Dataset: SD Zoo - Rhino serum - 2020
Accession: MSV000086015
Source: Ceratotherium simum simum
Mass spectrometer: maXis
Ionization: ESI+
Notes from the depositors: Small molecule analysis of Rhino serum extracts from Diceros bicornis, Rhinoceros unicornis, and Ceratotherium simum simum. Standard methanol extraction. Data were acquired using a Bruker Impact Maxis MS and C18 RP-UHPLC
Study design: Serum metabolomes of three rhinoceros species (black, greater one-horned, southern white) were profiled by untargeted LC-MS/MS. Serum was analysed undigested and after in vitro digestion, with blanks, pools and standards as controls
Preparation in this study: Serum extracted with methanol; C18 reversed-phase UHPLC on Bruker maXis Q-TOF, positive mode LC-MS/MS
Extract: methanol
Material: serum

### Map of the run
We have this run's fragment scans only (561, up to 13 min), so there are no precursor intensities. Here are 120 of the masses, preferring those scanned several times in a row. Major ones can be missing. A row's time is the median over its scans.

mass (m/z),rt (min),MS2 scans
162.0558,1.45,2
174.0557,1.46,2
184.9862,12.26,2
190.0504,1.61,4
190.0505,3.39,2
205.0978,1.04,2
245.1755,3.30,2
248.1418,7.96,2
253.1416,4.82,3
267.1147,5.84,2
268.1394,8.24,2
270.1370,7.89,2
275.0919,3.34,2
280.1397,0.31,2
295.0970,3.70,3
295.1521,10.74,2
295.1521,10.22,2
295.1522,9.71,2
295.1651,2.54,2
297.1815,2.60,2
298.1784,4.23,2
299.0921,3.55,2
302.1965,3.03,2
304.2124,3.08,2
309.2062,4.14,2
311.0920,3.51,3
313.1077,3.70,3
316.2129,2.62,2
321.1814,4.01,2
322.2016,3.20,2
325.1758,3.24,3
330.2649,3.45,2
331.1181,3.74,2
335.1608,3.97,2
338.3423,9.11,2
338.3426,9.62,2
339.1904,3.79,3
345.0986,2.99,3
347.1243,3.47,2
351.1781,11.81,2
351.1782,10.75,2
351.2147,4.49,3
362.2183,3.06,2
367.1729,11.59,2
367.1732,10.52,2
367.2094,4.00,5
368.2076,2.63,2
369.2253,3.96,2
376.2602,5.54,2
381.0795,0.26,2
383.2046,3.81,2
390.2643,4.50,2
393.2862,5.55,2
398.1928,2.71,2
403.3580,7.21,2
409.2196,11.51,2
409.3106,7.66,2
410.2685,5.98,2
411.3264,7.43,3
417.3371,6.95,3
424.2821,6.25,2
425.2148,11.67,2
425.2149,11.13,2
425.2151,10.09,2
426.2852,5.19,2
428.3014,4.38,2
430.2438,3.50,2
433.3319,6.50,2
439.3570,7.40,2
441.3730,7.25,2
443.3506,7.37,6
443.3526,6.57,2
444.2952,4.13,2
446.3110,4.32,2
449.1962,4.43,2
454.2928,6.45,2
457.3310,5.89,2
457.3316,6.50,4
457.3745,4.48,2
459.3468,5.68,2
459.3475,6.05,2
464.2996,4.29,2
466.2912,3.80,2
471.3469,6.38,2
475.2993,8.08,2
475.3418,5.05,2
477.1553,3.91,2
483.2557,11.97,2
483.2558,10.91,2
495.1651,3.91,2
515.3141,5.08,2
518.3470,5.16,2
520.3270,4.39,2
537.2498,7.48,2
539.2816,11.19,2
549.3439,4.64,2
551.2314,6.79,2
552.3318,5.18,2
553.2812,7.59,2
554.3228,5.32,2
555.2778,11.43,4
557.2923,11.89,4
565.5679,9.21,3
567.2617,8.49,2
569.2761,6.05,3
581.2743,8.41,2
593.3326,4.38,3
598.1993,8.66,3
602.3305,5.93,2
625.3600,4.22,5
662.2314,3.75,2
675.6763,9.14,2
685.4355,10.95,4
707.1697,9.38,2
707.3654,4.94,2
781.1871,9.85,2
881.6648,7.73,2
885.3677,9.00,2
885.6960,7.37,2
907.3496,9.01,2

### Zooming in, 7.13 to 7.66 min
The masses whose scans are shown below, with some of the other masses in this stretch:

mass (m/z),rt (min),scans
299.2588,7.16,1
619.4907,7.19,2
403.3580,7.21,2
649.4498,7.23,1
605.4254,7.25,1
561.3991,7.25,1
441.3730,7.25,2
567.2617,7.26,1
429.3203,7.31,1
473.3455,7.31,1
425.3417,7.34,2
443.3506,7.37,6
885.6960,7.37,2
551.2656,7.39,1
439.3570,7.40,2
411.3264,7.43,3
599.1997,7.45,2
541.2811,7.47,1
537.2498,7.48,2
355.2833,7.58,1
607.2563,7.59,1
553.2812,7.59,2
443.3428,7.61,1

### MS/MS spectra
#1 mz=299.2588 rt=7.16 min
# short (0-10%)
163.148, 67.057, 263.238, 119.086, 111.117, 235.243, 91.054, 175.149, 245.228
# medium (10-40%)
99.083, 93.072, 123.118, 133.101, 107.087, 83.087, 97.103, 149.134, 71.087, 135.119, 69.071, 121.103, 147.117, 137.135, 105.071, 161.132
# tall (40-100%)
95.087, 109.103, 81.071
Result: Composition C18H35O3+; not identified further. Estimated probability 1.00.
Assigned peaks:
- 263.238: C18H31O+
- 245.228: C18H29+
- 235.243: C17H31+
- 163.148: C12H19+
- 149.134: C11H17+
- 147.117: C11H15+
- 133.101: C10H13+
- 123.118: C9H15+
- 119.086: C9H11+
- 111.117: C8H15+
- 109.103: C8H13+
- 107.087: C8H11+
- 105.071: C8H9+
- 97.103: C7H13+
- 95.087: C7H11+
- 81.071: C6H9+
- 71.087: C5H11+
- 69.071: C5H9+

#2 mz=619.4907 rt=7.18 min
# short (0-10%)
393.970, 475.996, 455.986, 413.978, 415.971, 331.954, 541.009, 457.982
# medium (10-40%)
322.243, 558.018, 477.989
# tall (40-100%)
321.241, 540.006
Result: Composition C36H68NaO6+; not identified further. Estimated probability 0.90.
Assigned peaks:
- 321.241: C18H34NaO3+

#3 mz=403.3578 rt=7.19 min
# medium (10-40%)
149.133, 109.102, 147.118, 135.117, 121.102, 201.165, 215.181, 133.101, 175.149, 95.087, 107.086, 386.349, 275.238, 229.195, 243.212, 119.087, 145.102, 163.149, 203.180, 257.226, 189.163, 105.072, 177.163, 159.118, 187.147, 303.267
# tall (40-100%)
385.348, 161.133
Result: Composition C27H47O2+; not identified further. Estimated probability 1.00. Class: Steroids and steroid derivatives.
Assigned peaks:
- 385.348: C27H45O+
- 275.238: C19H31O+
- 243.212: C18H27+
- 229.195: C17H25+
- 215.181: C16H23+
- 203.180: C15H23+
- 201.165: C15H21+
- 175.149: C13H19+
- 163.149: C12H19+
- 161.133: C12H17+
- 159.118: C12H15+
- 149.133: C11H17+
- 147.118: C11H15+
- 145.102: C11H13+
- 135.117: C10H15+
- 133.101: C10H13+
- 121.102: C9H13+
- 119.087: C9H11+
- 109.102: C8H13+
- 107.086: C8H11+
- 105.072: C8H9+
- 95.087: C7H11+
Ranked candidates:
- 0.06 CC(CO)CCCC(C)C1CCC2C3CCC4CC(O)CCC4(C)C3CC(O)C12C as [M+H-H2O]+ (in silico)
- 0.04 26-hydroxycholesterol, CC(CO)CCCC(C)C1CCC2C3CC=C4CC(O)CCC4(C)C3CCC12C as [M+H]+
- 0.04 CC(CO)CCCC(C)C1CCC2C3CC(O)C4CC(O)CCC4(C)C3CCC12C as [M+H-H2O]+
- 0.86 other

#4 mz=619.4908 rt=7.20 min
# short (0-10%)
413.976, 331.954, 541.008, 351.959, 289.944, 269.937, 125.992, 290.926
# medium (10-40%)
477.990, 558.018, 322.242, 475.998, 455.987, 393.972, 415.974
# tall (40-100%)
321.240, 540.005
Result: Composition C36H68NaO6+; not identified further. Some main peaks are unassigned, so the spectrum may be mixed.

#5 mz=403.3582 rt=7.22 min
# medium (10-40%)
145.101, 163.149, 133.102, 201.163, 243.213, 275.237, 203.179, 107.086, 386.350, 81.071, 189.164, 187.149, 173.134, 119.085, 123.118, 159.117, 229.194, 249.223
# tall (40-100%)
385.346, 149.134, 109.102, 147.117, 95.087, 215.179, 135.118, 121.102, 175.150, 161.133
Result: Composition C27H47O2+; not identified further. Estimated probability 1.00. Class: Steroids and steroid derivatives.
Assigned peaks:
- 275.237: C19H31O+
- 249.223: C17H29O+
- 243.213: C18H27+
- 189.164: C14H21+
- 187.149: C14H19+
- 175.150: C13H19+
- 173.134: C13H17+
- 163.149: C12H19+
- 161.133: C12H17+
- 159.117: C12H15+
- 149.134: C11H17+
- 145.101: C11H13+
- 135.118: C10H15+
- 133.102: C10H13+
- 123.118: C9H15+
- 121.102: C9H13+
- 109.102: C8H13+
- 107.086: C8H11+
- 95.087: C7H11+
Ranked candidates:
- 0.06 CC(CO)CCCC(C)C1CCC2C3CCC4CC(O)CCC4(C)C3CC(O)C12C as [M+H-H2O]+ (in silico)
- 0.04 26-hydroxycholesterol, CC(CO)CCCC(C)C1CCC2C3CC=C4CC(O)CCC4(C)C3CCC12C as [M+H]+
- 0.04 CC(CO)CCCC(C)C1CCC2C3CC(O)C4CC(O)CCC4(C)C3CCC12C as [M+H-H2O]+
- 0.86 other

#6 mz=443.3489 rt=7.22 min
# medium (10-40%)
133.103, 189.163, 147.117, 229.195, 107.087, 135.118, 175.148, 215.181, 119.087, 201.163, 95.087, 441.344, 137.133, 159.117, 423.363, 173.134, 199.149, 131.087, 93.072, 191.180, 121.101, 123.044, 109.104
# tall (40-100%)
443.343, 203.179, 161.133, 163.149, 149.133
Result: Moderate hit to 5beta-Cholestane-3alpha,7alpha,26-triol, CC(CO)CCCC(C)C1CCC2C3C(O)CC4CC(O)CCC4(C)C3CCC12C; C27H48O3 as [M+Na]+. The formula is firmer than the structure. Belongs to Lipids and lipid-like molecules / Steroids and steroid derivatives.
Assigned peaks:
- 229.195: C17H25+
- 215.181: C16H23+
- 191.180: C14H23+
- 173.134: C13H17+
- 163.149: C12H19+
- 161.133: C12H17+
- 159.117: C12H15+
- 149.133: C11H17+
- 137.133: C10H17+
- 135.118: C10H15+
- 133.103: C10H13+
- 119.087: C9H11+
- 107.087: C8H11+

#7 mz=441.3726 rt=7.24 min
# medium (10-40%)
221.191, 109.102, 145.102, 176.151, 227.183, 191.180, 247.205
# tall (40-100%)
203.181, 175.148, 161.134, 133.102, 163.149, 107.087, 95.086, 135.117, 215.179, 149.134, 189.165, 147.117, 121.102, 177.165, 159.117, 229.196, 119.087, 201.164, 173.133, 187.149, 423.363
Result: [M+H]+ of Soyaspongenol C (C30H48O2); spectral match. CC1(C)C=CC2(C)CCC3(C)C(=CCC4C5(C)CCC(O)C(C)(CO)C5CCC43C)C2C1. Belongs to Lipids and lipid-like molecules / Prenol lipids.
Assigned peaks:
- 423.363: C30H47O+
- 229.196: C17H25+
- 221.191: C15H25O+
- 203.181: C15H23+
- 201.164: C15H21+
- 191.180: C14H23+
- 189.165: C14H21+
- 187.149: C14H19+
- 177.165: C13H21+
- 173.133: C13H17+
- 163.149: C12H19+
- 161.134: C12H17+
- 159.117: C12H15+
- 149.134: C11H17+
- 147.117: C11H15+
- 145.102: C11H13+
- 135.117: C10H15+
- 133.102: C10H13+
- 121.102: C9H13+
- 119.087: C9H11+
- 109.102: C8H13+
- 107.087: C8H11+
- 95.086: C7H11+

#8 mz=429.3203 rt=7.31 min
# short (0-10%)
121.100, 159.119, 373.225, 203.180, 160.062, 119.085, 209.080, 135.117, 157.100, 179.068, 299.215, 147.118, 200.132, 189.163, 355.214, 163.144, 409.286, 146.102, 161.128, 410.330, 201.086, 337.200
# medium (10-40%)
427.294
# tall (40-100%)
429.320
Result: By mass alone: 159.119 C12H15+, 147.118 C11H15+, 135.117 C10H15+.

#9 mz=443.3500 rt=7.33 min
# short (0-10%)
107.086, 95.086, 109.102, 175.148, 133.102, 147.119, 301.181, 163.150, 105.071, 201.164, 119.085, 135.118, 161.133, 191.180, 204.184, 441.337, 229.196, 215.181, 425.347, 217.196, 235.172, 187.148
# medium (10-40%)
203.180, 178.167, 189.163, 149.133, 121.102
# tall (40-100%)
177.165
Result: C29H47O3+; most likely C29H46O3 as [M+H]+. No structure assigned. Estimated probability 0.85. Class: Prenol lipids.
Assigned peaks:
- 301.181: C19H25O3+
- 203.180: C15H23+
- 201.164: C15H21+
- 191.180: C14H23+
- 177.165: C13H21+
- 163.150: C12H19+
- 161.133: C12H17+
- 149.133: C11H17+
- 147.119: C11H15+
- 135.118: C10H15+
- 133.102: C10H13+
- 121.102: C9H13+
- 119.085: C9H11+
- 109.102: C8H13+
- 107.086: C8H11+
- 105.071: C8H9+
- 95.086: C7H11+

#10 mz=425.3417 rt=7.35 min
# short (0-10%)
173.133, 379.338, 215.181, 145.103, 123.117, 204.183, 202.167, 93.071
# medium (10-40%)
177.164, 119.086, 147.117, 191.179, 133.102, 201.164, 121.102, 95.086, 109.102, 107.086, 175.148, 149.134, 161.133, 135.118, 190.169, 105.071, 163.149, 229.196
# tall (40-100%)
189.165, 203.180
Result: Elutes with scan 9, and together they fit one molecule, C29H46O3, as [M+H]+ there and [M+H-H2O]+ here. That would make the ion C29H45O2+.
Assigned peaks:
- 379.338: C28H43+
- 229.196: C17H25+
- 215.181: C16H23+
- 203.180: C15H23+
- 201.164: C15H21+
- 189.165: C14H21+
- 177.164: C13H21+
- 175.148: C13H19+
- 173.133: C13H17+
- 163.149: C12H19+
- 161.133: C12H17+
- 149.134: C11H17+
- 147.117: C11H15+
- 145.103: C11H13+
- 135.118: C10H15+
- 133.102: C10H13+
- 123.117: C9H15+
- 121.102: C9H13+
- 119.086: C9H11+
- 109.102: C8H13+
- 107.086: C8H11+
- 105.071: C8H9+
- 95.086: C7H11+
- 93.071: C7H9+

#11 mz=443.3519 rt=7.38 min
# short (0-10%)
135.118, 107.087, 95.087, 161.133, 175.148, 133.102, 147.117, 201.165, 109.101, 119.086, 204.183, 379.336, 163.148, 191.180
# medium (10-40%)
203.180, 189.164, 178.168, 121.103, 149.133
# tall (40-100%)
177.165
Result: C29H47O3+; most likely C29H46O3 as [M+H]+. No structure assigned. Estimated probability 0.86. Class: Prenol lipids.
Assigned peaks:
- 203.180: C15H23+
- 201.165: C15H21+
- 177.165: C13H21+
- 161.133: C12H17+
- 149.133: C11H17+
- 135.118: C10H15+
- 133.102: C10H13+
- 121.103: C9H13+
- 109.101: C8H13+
- 107.087: C8H11+
- 95.087: C7H11+

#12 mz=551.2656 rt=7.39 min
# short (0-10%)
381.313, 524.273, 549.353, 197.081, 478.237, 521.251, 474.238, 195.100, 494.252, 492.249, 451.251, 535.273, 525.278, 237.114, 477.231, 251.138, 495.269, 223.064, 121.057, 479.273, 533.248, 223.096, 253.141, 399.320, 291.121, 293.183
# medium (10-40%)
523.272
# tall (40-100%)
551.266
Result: Mass differences fit CO to 523.272.

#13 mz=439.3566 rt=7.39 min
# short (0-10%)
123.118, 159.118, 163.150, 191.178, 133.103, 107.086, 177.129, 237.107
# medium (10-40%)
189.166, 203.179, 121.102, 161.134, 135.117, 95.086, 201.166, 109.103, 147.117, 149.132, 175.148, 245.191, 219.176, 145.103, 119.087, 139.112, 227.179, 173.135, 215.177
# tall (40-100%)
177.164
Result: Composition C30H47O2+; not identified further. Estimated probability 0.98. Class: Prenol lipids.
Assigned peaks:
- 245.191: C17H25O+
- 219.176: C15H23O+
- 201.166: C15H21+
- 189.166: C14H21+
- 177.164: C13H21+
- 177.129: C12H17O+
- 175.148: C13H19+
- 161.134: C12H17+
- 159.118: C12H15+
- 147.117: C11H15+
- 145.103: C11H13+
- 139.112: C9H15O+
- 135.117: C10H15+
- 123.118: C9H15+
- 121.102: C9H13+
- 119.087: C9H11+
- 107.086: C8H11+
- 95.086: C7H11+

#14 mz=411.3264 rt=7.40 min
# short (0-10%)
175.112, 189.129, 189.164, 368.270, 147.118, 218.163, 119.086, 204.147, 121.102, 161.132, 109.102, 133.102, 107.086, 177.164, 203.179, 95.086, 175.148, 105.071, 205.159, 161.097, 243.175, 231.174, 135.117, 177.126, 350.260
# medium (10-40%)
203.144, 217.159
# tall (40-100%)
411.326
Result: Composition C28H43O2+; not identified further. Estimated probability 0.99.
Assigned peaks:
- 411.326: C28H43O2+ precursor
- 243.175: C17H23O+
- 217.159: C15H21O+
- 203.144: C14H19O+
- 189.164: C14H21+
- 189.129: C13H17O+
- 177.164: C13H21+
- 175.112: C12H15O+
- 161.097: C11H13O+
- 147.118: C11H15+
- 135.117: C10H15+
- 133.102: C10H13+
- 121.102: C9H13+
- 119.086: C9H11+
- 109.102: C8H13+
- 107.086: C8H11+
- 105.071: C8H9+
- 95.086: C7H11+

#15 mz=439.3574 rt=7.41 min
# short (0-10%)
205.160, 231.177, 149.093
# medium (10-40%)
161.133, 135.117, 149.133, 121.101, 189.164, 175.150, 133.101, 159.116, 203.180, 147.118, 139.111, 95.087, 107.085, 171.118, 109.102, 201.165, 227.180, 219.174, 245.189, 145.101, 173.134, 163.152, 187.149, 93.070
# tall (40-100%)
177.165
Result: Composition C30H47O2+; not identified further. Estimated probability 1.00. Class: Prenol lipids.
Assigned peaks:
- 227.180: C17H23+
- 205.160: C14H21O+
- 203.180: C15H23+
- 201.165: C15H21+
- 189.164: C14H21+
- 187.149: C14H19+
- 177.165: C13H21+
- 175.150: C13H19+
- 173.134: C13H17+
- 171.118: C13H15+
- 161.133: C12H17+
- 149.133: C11H17+
- 147.118: C11H15+
- 135.117: C10H15+
- 109.102: C8H13+
- 93.070: C7H9+

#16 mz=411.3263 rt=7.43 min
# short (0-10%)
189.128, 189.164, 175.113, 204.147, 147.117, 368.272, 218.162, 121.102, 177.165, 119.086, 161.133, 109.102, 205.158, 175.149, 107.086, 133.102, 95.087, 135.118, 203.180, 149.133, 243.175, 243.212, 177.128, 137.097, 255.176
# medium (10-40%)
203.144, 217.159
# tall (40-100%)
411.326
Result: Composition C28H43O2+; not identified further. Estimated probability 0.99.
Assigned peaks:
- 411.326: C28H43O2+ precursor
- 368.272: C25H36O2+•
- 255.176: C18H23O+
- 243.212: C18H27+
- 243.175: C17H23O+
- 217.159: C15H21O+
- 203.180: C15H23+
- 203.144: C14H19O+
- 189.164: C14H21+
- 189.128: C13H17O+
- 177.165: C13H21+
- 177.128: C12H17O+
- 175.149: C13H19+
- 175.113: C12H15O+
- 161.133: C12H17+
- 149.133: C11H17+
- 147.117: C11H15+
- 137.097: C9H13O+
- 135.118: C10H15+
- 133.102: C10H13+
- 121.102: C9H13+
- 119.086: C9H11+
- 109.102: C8H13+
- 107.086: C8H11+
- 95.087: C7H11+

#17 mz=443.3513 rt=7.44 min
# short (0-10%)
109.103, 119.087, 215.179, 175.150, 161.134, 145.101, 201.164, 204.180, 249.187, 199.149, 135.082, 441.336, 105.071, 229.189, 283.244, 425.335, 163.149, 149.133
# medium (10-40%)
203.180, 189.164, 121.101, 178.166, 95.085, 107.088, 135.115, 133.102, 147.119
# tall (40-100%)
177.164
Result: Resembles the [M+H]+ spectrum of 3-Hydroxy-11-ursen-28,13-olide (CC1CCC23CCC4(C)C5(C)CCC6C(C)(C)C(O)CCC6(C)C5C=CC4(OC2=O)C3C1C, m/z 455.3520); the precursor differs by -C. (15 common, 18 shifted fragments) Likely C29H46O3, observed as [M+H]+. The formula is firmer than the structure.
Assigned peaks:
- 203.180: C15H23+
- 201.164: C15H21+
- 189.164: C14H21+
- 177.164: C13H21+
- 175.150: C13H19+
- 163.149: C12H19+
- 161.134: C12H17+
- 149.133: C11H17+
- 133.102: C10H13+
- 121.101: C9H13+
- 119.087: C9H11+
- 109.103: C8H13+
- 105.071: C8H9+
- 95.085: C7H11+

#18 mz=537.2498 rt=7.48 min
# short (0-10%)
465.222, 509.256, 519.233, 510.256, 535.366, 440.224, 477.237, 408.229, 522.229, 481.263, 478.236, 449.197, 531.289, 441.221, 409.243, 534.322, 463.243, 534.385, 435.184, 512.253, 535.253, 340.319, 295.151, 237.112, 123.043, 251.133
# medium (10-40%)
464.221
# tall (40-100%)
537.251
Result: C32H33N4O4+; most likely C32H32N4O4 as [M+H]+. No structure assigned. Estimated probability 0.79. Class: Tetrapyrroles and derivatives.
Assigned peaks:
- 537.251: C32H33N4O4+ precursor
- 509.256: C31H33N4O3+
- 481.263: C30H33N4O2+
- 464.221: C29H28N4O2+•
- 463.243: C31H31N2O2+
- 449.197: C28H25N4O2+
- 441.221: C28H29N2O3+
- 440.224: C29H30NO3+
- 435.184: C27H23N4O2+
- 295.151: C23H19+
Ranked candidates for C32H32N4O4 [M+H]+:
- 0.10 C=Cc1c(C)c2cc3nc(cc4[nH]c(cc5nc(cc1[nH]2)C(C)=C5CC)c(C)c4C(=O)O)C(CCC(=O)O)=C3C
- 0.06 CCC1=C(C)C2=CC3=NC(=CC4=NC(=CC5=NC(=CC1=N2)C(C)=C5)C(C)=C4CCC(=O)O)C(CCC(=O)O)=C3C
- 0.84 other

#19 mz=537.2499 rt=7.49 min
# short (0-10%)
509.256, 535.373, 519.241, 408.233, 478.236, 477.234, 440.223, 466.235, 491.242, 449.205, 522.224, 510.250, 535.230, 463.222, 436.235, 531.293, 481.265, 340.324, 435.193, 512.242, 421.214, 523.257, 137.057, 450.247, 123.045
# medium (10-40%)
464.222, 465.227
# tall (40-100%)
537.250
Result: Tentative formulas, best first: C33H31F2N4O+, score 0.90. The first would be C33H30F2N4O as [M+H]+. If C33H31F2N4O+: peaks explained: 519.241 C33H29F2N4+, 509.256 C32H31F2N4+, 477.234 C32H30FN2O+, 466.235 C32H30F2N+, 464.222 C32H28F2N+, 463.222 C31H28FN2O+, 449.205 C30H26FN2O+, 440.223 C30H28F2N+, 435.193 C31H25F2+, 421.214 C26H27F2N2O+. Mass differences fit H2O to 519.241, CO to 509.256.

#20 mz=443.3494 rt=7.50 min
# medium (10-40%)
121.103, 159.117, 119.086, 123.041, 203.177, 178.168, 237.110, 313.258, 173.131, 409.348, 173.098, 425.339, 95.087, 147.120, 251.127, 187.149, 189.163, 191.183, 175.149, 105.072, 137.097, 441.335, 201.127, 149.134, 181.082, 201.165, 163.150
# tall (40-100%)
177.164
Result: By mass alone: 163.150 C12H19+, 159.117 C12H15+, 149.134 C11H17+, 137.097 C9H13O+, 119.086 C9H11+, 95.087 C7H11+.

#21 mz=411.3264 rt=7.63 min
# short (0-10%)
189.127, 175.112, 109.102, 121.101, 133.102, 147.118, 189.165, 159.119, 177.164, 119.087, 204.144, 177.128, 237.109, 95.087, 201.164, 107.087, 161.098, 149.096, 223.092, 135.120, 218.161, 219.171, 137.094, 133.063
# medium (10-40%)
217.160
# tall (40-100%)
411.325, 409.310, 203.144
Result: Tentative formulas, best first: C26H44NaO2+, score 0.09. By mass alone: 147.118 C11H15+, 133.102 C10H13+, 121.101 C9H13+, 119.087 C9H11+, 109.102 C8H13+, 107.087 C8H11+, 95.087 C7H11+.

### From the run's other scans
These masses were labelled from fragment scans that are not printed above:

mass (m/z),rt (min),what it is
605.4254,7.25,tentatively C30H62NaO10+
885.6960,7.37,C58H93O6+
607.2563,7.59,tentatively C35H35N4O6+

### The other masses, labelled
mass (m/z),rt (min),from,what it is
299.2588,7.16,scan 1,C18H35O3+
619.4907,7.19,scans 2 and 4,C36H68NaO6+
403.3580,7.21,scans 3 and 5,C27H47O2+
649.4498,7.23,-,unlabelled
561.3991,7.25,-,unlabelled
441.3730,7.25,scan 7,"putatively Soyaspongenol C, C30H48O2 [M+H]+"
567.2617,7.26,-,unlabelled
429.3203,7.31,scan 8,unlabelled
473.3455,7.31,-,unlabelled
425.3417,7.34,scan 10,C29H45O2+
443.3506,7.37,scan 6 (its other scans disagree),"tentatively 5beta-Cholestane-3alpha,7alpha,26-triol or an isomer, C27H48O3 [M+Na]+"
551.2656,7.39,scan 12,unlabelled
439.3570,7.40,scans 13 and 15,C30H47O2+
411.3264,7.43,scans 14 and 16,C28H43O2+
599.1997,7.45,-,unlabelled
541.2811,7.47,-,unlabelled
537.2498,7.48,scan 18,probably C32H32N4O4 [M+H]+
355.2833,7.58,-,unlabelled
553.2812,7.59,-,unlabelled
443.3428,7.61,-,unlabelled